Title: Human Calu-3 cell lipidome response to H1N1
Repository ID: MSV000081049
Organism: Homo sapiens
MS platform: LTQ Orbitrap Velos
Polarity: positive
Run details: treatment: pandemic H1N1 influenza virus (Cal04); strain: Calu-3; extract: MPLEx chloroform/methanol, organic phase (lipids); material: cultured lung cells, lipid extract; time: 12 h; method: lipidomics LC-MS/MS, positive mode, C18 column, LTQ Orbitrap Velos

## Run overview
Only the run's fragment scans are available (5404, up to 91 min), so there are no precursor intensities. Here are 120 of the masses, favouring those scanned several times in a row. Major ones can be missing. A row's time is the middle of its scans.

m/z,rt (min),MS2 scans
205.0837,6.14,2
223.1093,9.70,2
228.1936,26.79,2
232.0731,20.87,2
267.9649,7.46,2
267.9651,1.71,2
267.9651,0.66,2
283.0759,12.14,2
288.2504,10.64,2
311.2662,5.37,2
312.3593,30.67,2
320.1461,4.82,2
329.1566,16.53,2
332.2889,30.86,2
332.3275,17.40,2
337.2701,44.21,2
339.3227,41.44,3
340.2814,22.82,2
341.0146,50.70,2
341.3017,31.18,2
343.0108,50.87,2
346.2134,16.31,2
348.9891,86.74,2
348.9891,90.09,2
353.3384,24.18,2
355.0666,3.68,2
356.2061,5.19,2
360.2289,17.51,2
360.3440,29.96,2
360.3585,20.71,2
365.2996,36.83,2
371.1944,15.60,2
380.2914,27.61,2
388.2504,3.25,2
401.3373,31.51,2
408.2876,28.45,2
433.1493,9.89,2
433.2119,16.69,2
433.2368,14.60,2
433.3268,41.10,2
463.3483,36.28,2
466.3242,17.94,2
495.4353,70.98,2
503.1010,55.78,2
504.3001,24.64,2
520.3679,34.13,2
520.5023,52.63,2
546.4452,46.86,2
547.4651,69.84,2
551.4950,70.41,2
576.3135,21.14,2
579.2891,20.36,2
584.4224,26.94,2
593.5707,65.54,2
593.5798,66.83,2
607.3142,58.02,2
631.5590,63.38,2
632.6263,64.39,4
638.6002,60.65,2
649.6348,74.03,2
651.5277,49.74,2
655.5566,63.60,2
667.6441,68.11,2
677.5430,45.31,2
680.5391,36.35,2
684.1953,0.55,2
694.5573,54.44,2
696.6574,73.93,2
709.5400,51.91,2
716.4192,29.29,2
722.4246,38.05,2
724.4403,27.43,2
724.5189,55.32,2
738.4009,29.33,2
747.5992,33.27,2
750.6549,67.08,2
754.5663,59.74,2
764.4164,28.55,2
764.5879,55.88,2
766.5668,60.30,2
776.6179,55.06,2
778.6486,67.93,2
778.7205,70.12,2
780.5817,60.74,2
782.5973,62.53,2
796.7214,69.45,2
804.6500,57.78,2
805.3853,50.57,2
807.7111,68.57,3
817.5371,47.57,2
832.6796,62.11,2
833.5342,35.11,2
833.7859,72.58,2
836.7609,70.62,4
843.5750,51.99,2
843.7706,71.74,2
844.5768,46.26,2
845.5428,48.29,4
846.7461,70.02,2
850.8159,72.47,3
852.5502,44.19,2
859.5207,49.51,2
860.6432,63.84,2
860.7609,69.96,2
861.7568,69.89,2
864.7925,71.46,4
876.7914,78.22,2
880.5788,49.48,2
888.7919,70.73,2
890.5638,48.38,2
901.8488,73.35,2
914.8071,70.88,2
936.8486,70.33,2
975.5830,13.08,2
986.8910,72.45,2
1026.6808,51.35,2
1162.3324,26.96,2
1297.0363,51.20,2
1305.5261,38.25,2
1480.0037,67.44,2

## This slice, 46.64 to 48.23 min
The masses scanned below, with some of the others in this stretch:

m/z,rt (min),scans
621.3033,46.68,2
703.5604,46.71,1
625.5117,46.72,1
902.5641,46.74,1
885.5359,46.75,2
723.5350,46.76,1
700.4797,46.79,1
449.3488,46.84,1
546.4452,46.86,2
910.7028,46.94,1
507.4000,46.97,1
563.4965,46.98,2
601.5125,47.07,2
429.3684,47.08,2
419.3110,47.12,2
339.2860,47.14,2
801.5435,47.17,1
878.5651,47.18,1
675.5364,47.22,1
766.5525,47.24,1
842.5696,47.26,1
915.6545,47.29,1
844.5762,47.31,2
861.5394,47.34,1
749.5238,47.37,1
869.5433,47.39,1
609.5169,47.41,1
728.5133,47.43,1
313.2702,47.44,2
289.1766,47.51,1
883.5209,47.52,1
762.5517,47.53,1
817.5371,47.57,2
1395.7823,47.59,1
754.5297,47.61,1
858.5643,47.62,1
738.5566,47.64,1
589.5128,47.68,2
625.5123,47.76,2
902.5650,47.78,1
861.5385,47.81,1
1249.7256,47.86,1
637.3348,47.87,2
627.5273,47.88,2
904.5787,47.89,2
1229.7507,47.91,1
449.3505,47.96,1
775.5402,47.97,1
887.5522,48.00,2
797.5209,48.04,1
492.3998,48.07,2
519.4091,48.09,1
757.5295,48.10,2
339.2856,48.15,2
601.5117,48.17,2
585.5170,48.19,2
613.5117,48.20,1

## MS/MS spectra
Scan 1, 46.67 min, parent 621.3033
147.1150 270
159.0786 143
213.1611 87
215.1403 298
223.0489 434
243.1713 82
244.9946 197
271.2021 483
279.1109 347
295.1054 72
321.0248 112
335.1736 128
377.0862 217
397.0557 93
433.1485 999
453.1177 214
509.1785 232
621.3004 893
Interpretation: Ion C33H51O7P2+, likely [M+H]+ of C33H50O7P2; structure open. Confidence 0.93. Likely class: Benzene and substituted derivatives.
Fragment ions: 621.3004 = C33H51O7P2+ (precursor); 509.1785 = C25H35O7P2+ loss of C8H16; 453.1177 = C21H27O7P2+ loss of C12H24; 433.1485 = C19H31O7P2+ loss of C14H20; 397.0557 = C17H19O7P2+; 377.0862 = C15H23O7P2+; 335.1736 = C19H28O3P+; 321.0248 = C11H15O7P2+; 295.1054 = C15H20O4P+; 279.1109 = C15H20O3P+; 271.2021 = C19H27O+; 244.9946 = C5H11O7P2+; 243.1713 = C17H23O+; 223.0489 = C11H12O3P+; 215.1403 = C15H19O+; 213.1611 = C16H21+; 159.0786 = C11H11O+; 147.1150 = C11H15+

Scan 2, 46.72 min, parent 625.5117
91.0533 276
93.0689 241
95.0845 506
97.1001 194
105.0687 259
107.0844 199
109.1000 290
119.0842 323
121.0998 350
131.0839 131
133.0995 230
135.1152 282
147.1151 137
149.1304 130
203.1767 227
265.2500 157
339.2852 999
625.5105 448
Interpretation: Ion C41H69O4+, likely [M+H-H2O]+ of C41H70O5; structure open. Confidence 0.98.
Fragment ions: 625.5105 = C41H69O4+ (precursor); 339.2852 = C21H39O3+; 265.2500 = C18H33O+; 203.1767 = C15H23+; 149.1304 = C11H17+; 147.1151 = C11H15+; 135.1152 = C10H15+; 133.0995 = C10H13+; 131.0839 = C10H11+; 121.0998 = C9H13+; 119.0842 = C9H11+; 109.1000 = C8H13+; 107.0844 = C8H11+; 105.0687 = C8H9+; 97.1001 = C7H13+; 95.0845 = C7H11+; 93.0689 = C7H9+; 91.0533 = C7H7+

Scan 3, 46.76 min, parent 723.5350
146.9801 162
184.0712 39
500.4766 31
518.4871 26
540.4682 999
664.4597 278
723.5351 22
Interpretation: Lipid SM 34:2;O2 (C39H77N2O6P, [M+Na]+); chains and positions are not fixed. Confidence 0.98.
Fragment ions: 723.5351 = C39H77N2NaO6P+ (precursor); 664.4597 = C36H68NNaO6P+ loss of C3H9N; 540.4682 = C34H63NNaO2+ loss of C5H14NO4P; 146.9801 = C2H5NaO4P+

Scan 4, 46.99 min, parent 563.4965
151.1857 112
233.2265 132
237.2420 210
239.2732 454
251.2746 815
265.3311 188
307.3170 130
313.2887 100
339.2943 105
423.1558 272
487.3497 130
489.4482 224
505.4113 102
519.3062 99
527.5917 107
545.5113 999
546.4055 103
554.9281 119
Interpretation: Ion formula C36H67O4+; adduct and structure open. A better scan would help confirm this.

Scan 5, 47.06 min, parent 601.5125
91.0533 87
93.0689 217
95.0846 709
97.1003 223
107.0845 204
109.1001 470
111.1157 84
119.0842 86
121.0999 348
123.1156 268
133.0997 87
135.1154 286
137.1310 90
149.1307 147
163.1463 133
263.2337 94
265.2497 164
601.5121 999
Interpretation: Ion C39H69O4+, likely [M+H-H2O]+ of C39H70O5; structure open. Confidence 0.83.
Fragment ions: 601.5121 = C39H69O4+ (precursor); 265.2497 = C18H33O+; 263.2337 = C18H31O+; 163.1463 = C12H19+; 149.1307 = C11H17+; 137.1310 = C10H17+; 135.1154 = C10H15+; 133.0997 = C10H13+; 123.1156 = C9H15+; 121.0999 = C9H13+; 119.0842 = C9H11+; 111.1157 = C8H15+; 109.1001 = C8H13+; 107.0845 = C8H11+; 97.1003 = C7H13+; 95.0846 = C7H11+; 93.0689 = C7H9+; 91.0533 = C7H7+

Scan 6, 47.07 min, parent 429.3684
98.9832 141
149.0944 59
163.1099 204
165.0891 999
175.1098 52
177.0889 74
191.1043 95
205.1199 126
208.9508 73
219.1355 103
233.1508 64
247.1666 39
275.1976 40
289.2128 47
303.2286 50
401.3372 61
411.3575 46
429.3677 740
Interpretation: Ion formula C29H49O2+; adduct and structure open. Confidence 0.99.
Fragment ions: 429.3677 = C29H49O2+ (precursor); 411.3575 = C29H47O+ loss of H2O; 401.3372 = C27H45O2+ loss of C2H4; 303.2286 = C20H31O2+ loss of C9H18; 289.2128 = C19H29O2+ loss of C10H20; 275.1976 = C18H27O2+ loss of C11H22; 233.1508 = C15H21O2+ loss of C14H28; 219.1355 = C14H19O2+; 205.1199 = C13H17O2+; 191.1043 = C12H15O2+; 177.0889 = C11H13O2+; 175.1098 = C12H15O+; 165.0891 = C10H13O2+; 163.1099 = C11H15O+; 149.0944 = C10H13O+

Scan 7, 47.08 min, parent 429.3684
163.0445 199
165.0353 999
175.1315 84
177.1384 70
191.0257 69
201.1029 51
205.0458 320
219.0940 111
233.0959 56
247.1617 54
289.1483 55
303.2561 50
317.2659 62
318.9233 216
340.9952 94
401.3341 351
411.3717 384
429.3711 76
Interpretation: Ion formula C29H49O2+; adduct and structure open. A better scan would help confirm this. Much of the strong signal is not assigned to this ion.

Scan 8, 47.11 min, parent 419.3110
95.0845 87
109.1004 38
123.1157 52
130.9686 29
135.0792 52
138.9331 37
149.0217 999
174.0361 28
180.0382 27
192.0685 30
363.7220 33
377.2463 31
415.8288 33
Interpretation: Ion C26H43O4+, likely [M+H]+ of C26H42O4; structure open. Confidence 0.94.
Fragment ions: 149.0217 = C8H5O3+; 135.0792 = C9H11O+; 123.1157 = C9H15+; 95.0845 = C7H11+

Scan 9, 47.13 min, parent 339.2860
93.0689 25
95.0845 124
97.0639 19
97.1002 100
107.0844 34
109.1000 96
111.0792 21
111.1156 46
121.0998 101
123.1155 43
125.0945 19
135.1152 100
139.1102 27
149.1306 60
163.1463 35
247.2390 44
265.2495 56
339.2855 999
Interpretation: Lipid MG 18:1 (C21H40O4, [M+H-H2O]+), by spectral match.
Fragment ions: 339.2855 = C21H39O3+ (precursor); 265.2495 = C18H33O+ loss of C3H6O2; 247.2390 = C18H31+ loss of C3H8O3; 163.1463 = C12H19+ loss of C9H20O3; 149.1306 = C11H17+ loss of C10H22O3; 139.1102 = C9H15O+; 135.1152 = C10H15+; 125.0945 = C8H13O+; 123.1155 = C9H15+; 121.0998 = C9H13+; 111.1156 = C8H15+; 111.0792 = C7H11O+; 109.1000 = C8H13+; 107.0844 = C8H11+; 97.1002 = C7H13+; 97.0639 = C6H9O+; 95.0845 = C7H11+; 93.0689 = C7H9+

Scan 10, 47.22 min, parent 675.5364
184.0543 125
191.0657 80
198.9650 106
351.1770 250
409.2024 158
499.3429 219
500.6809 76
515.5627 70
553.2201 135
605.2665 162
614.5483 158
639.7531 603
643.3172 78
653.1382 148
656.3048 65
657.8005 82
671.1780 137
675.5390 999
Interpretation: Tentative composition C37H76N2O6P+.

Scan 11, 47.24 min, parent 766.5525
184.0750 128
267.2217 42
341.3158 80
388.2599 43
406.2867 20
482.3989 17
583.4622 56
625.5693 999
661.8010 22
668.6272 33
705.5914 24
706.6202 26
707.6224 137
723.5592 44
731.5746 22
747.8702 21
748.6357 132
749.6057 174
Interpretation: Tentative composition C40H81NO10P+. Confidence 0.56. Likely class: Glycerophospholipids.
Fragment ions: 625.5693 = C39H77O5+ loss of CH4NO5P; 583.4622 = C31H68O7P+ loss of C9H13NO3; 388.2599 = C27H34NO+; 341.3158 = C25H41+

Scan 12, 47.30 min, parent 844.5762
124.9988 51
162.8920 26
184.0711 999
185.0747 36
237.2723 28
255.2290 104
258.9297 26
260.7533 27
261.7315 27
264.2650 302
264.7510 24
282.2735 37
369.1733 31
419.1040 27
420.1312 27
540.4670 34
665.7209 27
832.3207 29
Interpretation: Precursor ion composition C49H83NO8P+; no structure assigned.
Fragment ions: 264.2650 = C18H34N+; 255.2290 = C16H31O2+; 184.0711 = C5H15NO4P+; 124.9988 = C2H6O4P+

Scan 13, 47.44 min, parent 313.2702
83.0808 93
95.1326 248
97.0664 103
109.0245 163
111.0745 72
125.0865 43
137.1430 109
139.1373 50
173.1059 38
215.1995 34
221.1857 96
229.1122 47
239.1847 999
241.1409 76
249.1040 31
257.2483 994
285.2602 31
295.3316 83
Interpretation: Ion formula C19H37O3+; adduct and structure open. A better scan would help confirm this. Much of the strong signal is not assigned to this ion.

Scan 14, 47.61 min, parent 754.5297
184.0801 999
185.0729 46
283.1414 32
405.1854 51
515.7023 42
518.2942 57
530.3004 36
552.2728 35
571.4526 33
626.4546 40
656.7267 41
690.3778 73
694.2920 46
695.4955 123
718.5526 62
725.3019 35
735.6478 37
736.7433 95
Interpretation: Tentative formulas, best first: C42H77NO8P+ 0.24. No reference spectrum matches.

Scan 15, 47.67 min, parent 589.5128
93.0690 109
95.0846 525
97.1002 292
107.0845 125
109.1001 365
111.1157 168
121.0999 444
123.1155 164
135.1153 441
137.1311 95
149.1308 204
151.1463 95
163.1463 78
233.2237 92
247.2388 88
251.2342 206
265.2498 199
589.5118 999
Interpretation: Ion formula C38H69O4+; adduct and structure open. Confidence 0.99.
Fragment ions: 589.5118 = C38H69O4+ (precursor); 265.2498 = C18H33O+; 251.2342 = C17H31O+; 247.2388 = C18H31+; 233.2237 = C17H29+; 163.1463 = C12H19+; 151.1463 = C11H19+; 149.1308 = C11H17+; 137.1311 = C10H17+; 135.1153 = C10H15+; 123.1155 = C9H15+; 121.0999 = C9H13+; 111.1157 = C8H15+; 109.1001 = C8H13+; 107.0845 = C8H11+; 97.1002 = C7H13+; 95.0846 = C7H11+; 93.0690 = C7H9+

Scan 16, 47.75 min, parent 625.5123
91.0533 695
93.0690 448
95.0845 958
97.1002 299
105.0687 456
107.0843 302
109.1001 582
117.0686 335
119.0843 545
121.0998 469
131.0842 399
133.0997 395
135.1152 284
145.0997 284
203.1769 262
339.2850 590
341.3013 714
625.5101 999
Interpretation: Tentative composition C41H69O4+.
Fragment ions: 625.5101 = C41H69O4+ (precursor); 341.3013 = C21H41O3+; 339.2850 = C21H39O3+; 203.1769 = C15H23+; 145.0997 = C11H13+; 135.1152 = C10H15+; 133.0997 = C10H13+; 131.0842 = C10H11+; 121.0998 = C9H13+; 119.0843 = C9H11+; 117.0686 = C9H9+; 109.1001 = C8H13+; 107.0843 = C8H11+; 105.0687 = C8H9+; 97.1002 = C7H13+; 95.0845 = C7H11+; 93.0690 = C7H9+; 91.0533 = C7H7+

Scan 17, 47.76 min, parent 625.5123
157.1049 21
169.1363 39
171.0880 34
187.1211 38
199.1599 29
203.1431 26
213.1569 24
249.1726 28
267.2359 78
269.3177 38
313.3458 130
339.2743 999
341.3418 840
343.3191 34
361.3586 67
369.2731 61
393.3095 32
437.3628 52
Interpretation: Ion formula C41H69O4+; adduct and structure open. A better scan would help confirm this.

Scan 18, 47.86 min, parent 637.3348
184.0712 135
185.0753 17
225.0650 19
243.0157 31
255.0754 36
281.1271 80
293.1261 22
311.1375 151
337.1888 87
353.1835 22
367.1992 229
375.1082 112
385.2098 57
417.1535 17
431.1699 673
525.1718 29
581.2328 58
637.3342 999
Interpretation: Tentative formulas, best first: C34H55O7P2+ 0.33. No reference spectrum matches.

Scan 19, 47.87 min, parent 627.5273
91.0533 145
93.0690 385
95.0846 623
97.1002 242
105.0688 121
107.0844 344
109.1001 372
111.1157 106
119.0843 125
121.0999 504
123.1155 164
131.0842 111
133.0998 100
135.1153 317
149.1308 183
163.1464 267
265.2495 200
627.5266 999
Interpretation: Ion C41H71O4+, likely [M+H-H2O]+ of C41H72O5; structure open. Confidence 0.99.
Fragment ions: 627.5266 = C41H71O4+ (precursor); 265.2495 = C18H33O+; 163.1464 = C12H19+; 149.1308 = C11H17+; 135.1153 = C10H15+; 133.0998 = C10H13+; 131.0842 = C10H11+; 123.1155 = C9H15+; 121.0999 = C9H13+; 119.0843 = C9H11+; 111.1157 = C8H15+; 109.1001 = C8H13+; 107.0844 = C8H11+; 105.0688 = C8H9+; 97.1002 = C7H13+; 95.0846 = C7H11+; 93.0690 = C7H9+; 91.0533 = C7H7+

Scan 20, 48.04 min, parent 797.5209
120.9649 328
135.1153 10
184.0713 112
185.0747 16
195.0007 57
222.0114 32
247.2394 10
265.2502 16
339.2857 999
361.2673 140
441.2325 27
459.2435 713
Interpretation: Tentative composition C42H79NaO10P+.
Fragment ions: 459.2435 = C21H41NaO7P+; 361.2673 = C21H38NaO3+; 339.2857 = C21H39O3+; 195.0007 = C3H9NaO6P+

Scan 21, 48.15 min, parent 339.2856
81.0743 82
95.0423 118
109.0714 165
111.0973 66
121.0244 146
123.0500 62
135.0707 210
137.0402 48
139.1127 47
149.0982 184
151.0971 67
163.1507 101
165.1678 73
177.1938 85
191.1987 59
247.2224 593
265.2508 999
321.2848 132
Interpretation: Ion formula C21H39O3+; adduct and structure open. A better scan would help confirm this. Much of the strong signal is not assigned to this ion.

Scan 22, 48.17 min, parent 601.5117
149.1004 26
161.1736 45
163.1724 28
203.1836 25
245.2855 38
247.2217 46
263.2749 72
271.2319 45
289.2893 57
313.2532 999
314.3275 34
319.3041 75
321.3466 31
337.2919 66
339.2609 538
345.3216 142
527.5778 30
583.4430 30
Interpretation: Ion formula C39H69O4+; adduct and structure open. A better scan would help confirm this.

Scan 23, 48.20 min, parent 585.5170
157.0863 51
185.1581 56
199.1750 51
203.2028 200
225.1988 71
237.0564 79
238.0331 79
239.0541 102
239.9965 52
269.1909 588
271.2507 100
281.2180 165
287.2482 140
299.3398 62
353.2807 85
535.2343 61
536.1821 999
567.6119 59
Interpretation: Tentative composition C39H69O3+. A better scan would help confirm this. Much of the strong signal is not assigned to this ion.

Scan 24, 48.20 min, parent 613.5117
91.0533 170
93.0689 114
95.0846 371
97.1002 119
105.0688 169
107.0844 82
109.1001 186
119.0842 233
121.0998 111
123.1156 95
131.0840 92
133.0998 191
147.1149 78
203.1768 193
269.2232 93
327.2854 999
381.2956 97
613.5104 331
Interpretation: Tentative composition C40H69O4+.
Fragment ions: 613.5104 = C40H69O4+ (precursor); 381.2956 = C23H41O4+; 327.2854 = C20H39O3+; 269.2232 = C20H29+; 203.1768 = C15H23+; 147.1149 = C11H15+; 133.0998 = C10H13+; 131.0840 = C10H11+; 123.1156 = C9H15+; 121.0998 = C9H13+; 119.0842 = C9H11+; 109.1001 = C8H13+; 107.0844 = C8H11+; 105.0688 = C8H9+; 97.1002 = C7H13+; 95.0846 = C7H11+; 93.0689 = C7H9+; 91.0533 = C7H7+

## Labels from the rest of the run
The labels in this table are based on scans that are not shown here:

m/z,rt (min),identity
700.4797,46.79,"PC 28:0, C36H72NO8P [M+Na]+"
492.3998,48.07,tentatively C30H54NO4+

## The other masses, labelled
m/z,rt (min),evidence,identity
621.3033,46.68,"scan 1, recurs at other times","probably C33H50O7P2 [M+H]+ (perhaps background, or a peak's tail)"
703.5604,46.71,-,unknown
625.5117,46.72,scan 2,probably C41H70O5 [M+H-H2O]+
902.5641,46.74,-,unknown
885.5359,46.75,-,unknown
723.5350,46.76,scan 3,"SM 34:2;O2, C39H77N2O6P [M+Na]+"
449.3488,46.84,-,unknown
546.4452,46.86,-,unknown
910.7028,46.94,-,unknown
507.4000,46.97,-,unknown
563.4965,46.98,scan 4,probably C36H67O4+
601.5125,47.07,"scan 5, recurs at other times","probably C39H70O5 [M+H-H2O]+ (perhaps background, or a peak's tail)"
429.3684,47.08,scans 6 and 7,C29H49O2+
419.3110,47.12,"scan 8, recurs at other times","probably C26H42O4 [M+H]+ (perhaps background, or a peak's tail)"
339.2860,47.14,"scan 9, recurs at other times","putatively MG 18:1, C21H40O4 [M+H-H2O]+ (perhaps background, or a peak's tail)"
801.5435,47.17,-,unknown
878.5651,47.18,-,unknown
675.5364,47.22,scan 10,tentatively C37H76N2O6P+
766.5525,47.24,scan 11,tentatively C40H81NO10P+
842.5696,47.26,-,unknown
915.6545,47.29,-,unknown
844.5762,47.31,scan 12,C49H83NO8P+
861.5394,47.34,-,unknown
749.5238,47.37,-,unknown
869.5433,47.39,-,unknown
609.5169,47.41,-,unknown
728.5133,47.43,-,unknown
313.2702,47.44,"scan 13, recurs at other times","probably C19H37O3+ (the spectrum may be mixed) (perhaps background, or a peak's tail)"
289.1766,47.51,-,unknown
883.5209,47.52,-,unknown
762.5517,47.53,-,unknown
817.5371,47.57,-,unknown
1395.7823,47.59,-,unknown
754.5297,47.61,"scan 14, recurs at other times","unknown (perhaps background, or a peak's tail)"
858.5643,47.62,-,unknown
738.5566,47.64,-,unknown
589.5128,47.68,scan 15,C38H69O4+
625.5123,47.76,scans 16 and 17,tentatively C41H69O4+
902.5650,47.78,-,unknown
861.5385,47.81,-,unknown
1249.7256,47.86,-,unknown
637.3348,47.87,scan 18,unknown
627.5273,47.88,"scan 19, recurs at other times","probably C41H72O5 [M+H-H2O]+ (perhaps background, or a peak's tail)"
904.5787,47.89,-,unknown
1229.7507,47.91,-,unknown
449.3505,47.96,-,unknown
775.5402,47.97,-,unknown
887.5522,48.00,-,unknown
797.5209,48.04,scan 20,tentatively C42H79NaO10P+
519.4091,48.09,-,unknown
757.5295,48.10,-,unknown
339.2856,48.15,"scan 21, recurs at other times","probably C21H39O3+ (the spectrum may be mixed) (perhaps background, or a peak's tail)"
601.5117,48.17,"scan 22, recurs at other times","probably C39H69O4+ (perhaps background, or a peak's tail)"
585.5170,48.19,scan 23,tentatively C39H69O3+ (the spectrum may be mixed)
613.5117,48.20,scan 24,tentatively C40H69O4+